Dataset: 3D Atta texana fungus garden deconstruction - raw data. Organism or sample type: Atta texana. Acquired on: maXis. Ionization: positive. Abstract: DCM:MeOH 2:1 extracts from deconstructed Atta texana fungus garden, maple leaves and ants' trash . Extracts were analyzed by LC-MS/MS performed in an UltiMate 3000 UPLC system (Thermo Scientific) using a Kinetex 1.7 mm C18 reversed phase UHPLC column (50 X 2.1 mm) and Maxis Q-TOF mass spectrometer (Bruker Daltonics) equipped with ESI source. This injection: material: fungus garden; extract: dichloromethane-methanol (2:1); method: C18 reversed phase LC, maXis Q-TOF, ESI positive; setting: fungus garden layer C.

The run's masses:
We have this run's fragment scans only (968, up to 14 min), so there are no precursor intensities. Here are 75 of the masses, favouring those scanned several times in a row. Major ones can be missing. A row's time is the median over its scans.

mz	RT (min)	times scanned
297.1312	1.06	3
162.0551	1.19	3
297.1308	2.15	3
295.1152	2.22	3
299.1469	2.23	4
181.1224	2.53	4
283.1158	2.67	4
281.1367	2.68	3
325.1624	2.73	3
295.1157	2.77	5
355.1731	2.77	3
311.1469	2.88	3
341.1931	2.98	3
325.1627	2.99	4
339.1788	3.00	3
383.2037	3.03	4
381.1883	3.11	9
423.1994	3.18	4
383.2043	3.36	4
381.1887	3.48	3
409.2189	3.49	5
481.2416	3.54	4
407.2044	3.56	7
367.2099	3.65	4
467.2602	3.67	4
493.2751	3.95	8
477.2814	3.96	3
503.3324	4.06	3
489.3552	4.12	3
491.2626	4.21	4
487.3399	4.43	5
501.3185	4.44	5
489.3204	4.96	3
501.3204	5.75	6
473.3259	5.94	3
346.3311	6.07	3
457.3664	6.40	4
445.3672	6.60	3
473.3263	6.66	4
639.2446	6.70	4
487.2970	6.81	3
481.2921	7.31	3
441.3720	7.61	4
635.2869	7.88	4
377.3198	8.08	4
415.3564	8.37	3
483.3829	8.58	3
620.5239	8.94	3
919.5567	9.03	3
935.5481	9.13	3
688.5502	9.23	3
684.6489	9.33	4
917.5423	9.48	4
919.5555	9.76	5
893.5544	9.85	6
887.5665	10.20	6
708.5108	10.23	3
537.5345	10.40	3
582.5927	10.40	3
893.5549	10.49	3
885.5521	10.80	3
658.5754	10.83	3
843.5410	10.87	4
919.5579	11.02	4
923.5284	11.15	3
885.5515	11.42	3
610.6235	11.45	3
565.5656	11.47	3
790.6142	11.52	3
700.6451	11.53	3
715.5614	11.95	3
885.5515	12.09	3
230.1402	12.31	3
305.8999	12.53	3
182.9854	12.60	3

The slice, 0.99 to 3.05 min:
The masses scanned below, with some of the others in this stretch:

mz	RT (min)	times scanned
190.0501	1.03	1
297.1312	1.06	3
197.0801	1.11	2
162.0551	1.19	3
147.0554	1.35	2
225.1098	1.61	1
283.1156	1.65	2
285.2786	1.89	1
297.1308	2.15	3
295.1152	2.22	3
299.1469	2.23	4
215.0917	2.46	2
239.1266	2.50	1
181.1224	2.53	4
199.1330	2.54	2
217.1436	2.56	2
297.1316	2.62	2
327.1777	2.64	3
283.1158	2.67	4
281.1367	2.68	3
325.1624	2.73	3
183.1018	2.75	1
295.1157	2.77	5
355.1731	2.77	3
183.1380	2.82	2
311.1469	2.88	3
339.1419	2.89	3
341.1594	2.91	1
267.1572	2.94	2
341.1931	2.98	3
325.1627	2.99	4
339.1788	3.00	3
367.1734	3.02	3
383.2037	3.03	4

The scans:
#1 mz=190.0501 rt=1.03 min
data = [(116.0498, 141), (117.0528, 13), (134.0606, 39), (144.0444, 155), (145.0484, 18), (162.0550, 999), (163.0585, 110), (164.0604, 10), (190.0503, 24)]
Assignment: Likely Kynurenic acid, O=C(O)c1cc(=O)c2ccccc2[nH]1 (C10H7NO3, [M+H]+). Class: Quinolines and derivatives.
Ranked candidates for C10H7NO3 [M+H]+: Kynurenic acid, O=C(O)c1cc(=O)c2ccccc2[nH]1 0.80; 8-hydroxy-2-quinolinecarboxylic acid, O=C(O)c1ccc2cccc(O)c2n1 0.05; not listed 0.15
Assigned peaks: 116.0498: C8H6N+; 144.0444: C9H6NO+; 162.0550: C9H8NO2+; 190.0503: precursor

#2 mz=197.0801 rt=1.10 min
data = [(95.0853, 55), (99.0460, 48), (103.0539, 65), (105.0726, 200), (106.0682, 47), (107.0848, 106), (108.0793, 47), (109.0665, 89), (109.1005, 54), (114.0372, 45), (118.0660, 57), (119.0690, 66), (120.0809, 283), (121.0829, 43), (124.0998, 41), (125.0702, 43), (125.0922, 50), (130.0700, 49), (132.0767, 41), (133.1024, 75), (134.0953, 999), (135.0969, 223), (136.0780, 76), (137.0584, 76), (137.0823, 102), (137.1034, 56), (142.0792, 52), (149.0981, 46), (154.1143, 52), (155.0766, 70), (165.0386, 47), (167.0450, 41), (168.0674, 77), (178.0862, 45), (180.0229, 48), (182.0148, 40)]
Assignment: Fragments with one fitting formula: 120.0809 C8H10N+, 109.1005 C8H13+, 107.0848 C8H11+, 103.0539 C8H7+, 95.0853 C7H11+. No formula scored well. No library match.

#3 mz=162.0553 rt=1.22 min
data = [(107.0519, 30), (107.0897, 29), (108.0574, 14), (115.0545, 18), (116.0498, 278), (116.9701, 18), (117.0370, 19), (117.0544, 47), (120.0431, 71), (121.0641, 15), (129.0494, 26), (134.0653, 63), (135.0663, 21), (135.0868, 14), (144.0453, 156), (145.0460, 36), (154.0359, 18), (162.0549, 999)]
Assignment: The ion is C9H8NO2+. A better scan would help confirm this.

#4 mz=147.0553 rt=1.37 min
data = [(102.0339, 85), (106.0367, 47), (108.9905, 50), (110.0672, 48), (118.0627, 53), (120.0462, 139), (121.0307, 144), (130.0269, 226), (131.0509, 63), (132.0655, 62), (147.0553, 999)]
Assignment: C8H7N2O+; most likely C8H6N2O as [M+H]+. No structure assigned.

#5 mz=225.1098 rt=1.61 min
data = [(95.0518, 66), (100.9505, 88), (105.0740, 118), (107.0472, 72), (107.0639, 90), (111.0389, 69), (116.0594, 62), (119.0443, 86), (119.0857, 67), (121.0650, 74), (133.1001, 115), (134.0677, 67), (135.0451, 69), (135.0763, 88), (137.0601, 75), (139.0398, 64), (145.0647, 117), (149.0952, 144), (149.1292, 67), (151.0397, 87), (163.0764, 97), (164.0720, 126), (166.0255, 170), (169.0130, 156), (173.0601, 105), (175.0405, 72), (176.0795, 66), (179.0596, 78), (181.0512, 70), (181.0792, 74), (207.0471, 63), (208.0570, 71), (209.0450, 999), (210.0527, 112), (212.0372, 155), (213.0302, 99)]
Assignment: No formula scored well. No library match.

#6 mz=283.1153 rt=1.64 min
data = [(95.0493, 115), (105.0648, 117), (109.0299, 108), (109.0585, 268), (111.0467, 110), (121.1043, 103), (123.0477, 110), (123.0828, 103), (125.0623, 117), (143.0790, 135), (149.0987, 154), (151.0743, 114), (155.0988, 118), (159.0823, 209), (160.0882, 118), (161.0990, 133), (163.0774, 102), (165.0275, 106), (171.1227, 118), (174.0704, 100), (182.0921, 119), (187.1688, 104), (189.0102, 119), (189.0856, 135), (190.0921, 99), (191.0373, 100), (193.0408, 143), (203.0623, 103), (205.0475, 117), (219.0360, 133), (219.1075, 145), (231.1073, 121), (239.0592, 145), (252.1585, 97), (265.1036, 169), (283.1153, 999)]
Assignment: Best ion formula, uncertain: C12H20NaO6+. A better scan would help confirm this. Some main peaks are unassigned, so the spectrum may be mixed.

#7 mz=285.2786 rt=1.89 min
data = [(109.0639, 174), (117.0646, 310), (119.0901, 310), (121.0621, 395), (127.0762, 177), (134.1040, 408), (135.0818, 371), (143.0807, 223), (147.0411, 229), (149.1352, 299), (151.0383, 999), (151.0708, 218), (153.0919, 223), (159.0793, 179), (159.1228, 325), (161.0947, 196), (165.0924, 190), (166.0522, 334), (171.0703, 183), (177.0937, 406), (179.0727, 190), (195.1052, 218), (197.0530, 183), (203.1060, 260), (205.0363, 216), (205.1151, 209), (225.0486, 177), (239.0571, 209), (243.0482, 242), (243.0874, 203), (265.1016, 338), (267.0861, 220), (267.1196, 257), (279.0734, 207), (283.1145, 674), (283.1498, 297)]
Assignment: Best ion formula, uncertain: C18H37O2+. Some main peaks are unassigned, so the spectrum may be mixed.

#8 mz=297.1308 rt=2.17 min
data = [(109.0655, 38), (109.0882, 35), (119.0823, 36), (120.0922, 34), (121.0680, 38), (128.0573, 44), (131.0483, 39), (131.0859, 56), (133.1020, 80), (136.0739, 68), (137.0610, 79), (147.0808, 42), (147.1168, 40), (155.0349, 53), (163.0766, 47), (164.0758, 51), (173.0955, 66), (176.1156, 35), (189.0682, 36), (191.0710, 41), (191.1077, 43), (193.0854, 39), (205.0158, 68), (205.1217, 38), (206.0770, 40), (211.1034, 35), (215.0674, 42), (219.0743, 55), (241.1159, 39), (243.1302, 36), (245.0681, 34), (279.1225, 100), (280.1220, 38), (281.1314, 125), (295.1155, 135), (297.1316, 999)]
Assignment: Best ion formula, uncertain: C13H22NaO6+. A better scan would help confirm this.

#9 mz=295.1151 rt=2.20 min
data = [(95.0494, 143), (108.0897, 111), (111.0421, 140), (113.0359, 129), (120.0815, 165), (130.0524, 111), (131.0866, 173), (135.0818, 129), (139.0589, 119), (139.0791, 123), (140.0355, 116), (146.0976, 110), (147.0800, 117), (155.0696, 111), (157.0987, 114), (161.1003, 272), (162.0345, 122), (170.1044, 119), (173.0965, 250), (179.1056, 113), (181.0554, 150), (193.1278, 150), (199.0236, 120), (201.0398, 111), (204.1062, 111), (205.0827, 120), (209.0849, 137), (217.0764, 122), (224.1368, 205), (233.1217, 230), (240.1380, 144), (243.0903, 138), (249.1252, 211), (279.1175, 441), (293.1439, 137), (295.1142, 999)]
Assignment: Fragments with one fitting formula: 95.0494 C6H7O+. No formula scored well. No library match.

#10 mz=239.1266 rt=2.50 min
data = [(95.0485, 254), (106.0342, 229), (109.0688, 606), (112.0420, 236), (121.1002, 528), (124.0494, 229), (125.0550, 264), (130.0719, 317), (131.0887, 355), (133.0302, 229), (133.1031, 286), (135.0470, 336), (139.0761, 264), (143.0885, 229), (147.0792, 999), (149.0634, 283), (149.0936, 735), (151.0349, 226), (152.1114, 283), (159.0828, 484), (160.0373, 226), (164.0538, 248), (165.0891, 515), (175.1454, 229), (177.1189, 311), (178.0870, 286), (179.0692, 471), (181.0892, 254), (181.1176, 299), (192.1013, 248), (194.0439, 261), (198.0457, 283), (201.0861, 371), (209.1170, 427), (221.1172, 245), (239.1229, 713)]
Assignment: Precursor loses H2O to 221.1172, CH2O to 209.1170. No formula scored well. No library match.

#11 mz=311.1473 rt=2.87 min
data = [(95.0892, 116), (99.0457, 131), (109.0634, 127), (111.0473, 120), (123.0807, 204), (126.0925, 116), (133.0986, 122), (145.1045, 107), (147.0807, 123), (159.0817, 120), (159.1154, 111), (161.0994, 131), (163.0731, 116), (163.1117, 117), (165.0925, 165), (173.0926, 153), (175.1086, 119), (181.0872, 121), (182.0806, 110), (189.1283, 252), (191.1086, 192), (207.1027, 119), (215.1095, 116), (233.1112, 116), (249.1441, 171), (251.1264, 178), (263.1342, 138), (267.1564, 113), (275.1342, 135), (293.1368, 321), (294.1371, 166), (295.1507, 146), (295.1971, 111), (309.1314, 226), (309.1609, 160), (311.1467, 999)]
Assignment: Best ion formula, uncertain: C14H24NaO6+. A better scan would help confirm this.

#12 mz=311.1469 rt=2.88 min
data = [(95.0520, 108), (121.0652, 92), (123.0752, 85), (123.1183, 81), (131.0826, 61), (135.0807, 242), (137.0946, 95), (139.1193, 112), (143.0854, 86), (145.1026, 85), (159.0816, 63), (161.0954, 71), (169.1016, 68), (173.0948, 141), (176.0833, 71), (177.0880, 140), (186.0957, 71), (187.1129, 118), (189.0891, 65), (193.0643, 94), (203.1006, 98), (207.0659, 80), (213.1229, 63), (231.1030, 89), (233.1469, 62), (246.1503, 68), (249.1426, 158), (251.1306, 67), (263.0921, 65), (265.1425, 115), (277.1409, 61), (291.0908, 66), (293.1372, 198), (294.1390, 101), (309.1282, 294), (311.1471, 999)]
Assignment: Best ion formula, uncertain: C14H24NaO6+. A better scan would help confirm this.

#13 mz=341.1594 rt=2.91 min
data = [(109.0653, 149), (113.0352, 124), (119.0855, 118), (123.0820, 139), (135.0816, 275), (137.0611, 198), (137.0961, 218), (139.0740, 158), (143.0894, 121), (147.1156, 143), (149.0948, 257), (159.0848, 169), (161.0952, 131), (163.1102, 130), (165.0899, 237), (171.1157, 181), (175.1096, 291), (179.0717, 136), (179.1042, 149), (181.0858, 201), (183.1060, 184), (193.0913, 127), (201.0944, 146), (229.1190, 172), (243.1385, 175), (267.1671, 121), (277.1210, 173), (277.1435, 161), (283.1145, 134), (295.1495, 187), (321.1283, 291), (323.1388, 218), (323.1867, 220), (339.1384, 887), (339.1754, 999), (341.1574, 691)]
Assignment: Best ion formula, uncertain: C17H25O7+. A better scan would help confirm this.

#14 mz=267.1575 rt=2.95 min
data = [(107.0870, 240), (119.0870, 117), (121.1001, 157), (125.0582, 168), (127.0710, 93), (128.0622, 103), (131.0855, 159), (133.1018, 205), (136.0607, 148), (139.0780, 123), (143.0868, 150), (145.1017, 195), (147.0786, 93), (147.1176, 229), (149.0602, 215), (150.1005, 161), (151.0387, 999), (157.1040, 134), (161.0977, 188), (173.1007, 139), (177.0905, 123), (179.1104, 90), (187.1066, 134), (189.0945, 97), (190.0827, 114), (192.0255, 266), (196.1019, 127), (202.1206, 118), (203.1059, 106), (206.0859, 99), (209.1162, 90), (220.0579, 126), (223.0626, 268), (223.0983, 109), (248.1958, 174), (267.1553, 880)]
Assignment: Precursor loses C6H10O4 to 121.1001. Fragments with one fitting formula: 131.0855 C10H11+. No formula scored well. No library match.

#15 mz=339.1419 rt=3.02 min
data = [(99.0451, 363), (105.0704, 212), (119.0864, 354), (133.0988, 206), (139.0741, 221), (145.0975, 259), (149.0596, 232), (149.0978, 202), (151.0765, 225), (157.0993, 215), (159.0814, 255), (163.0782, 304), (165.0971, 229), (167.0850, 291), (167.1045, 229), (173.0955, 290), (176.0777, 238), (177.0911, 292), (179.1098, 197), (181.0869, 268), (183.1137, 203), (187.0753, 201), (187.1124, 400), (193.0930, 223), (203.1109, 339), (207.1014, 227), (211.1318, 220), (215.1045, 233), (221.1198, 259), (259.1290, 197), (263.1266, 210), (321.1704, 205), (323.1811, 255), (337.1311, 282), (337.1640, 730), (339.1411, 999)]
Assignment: Best ion formula, uncertain: C15H24NaO7+. A better scan would help confirm this.

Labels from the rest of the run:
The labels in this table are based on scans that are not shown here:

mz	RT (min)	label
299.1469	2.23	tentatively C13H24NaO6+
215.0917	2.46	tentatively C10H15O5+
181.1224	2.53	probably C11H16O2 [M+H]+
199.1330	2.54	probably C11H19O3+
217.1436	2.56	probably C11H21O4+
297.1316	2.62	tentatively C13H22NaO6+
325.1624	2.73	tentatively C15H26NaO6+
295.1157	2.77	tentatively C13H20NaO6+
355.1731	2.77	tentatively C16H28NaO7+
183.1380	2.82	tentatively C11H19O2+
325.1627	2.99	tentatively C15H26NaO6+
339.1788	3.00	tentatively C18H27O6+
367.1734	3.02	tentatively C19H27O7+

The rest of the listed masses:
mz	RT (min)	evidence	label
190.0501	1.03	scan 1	likely Kynurenic acid, C10H7NO3 [M+H]+
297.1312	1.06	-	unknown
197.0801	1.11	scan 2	unknown
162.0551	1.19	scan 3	probably C9H8NO2+
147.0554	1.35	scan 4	probably C8H6N2O [M+H]+
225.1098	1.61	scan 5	unknown
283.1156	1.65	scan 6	tentatively C12H20NaO6+ (the spectrum may be mixed)
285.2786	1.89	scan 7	tentatively C18H37O2+ (the spectrum may be mixed)
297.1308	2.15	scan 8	tentatively C13H22NaO6+
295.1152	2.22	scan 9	unknown
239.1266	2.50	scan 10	unknown
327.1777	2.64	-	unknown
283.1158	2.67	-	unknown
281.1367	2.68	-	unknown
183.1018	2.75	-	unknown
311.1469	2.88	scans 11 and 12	tentatively C14H24NaO6+
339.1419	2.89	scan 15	tentatively C15H24NaO7+
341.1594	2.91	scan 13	tentatively C17H25O7+
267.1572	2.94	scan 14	unknown
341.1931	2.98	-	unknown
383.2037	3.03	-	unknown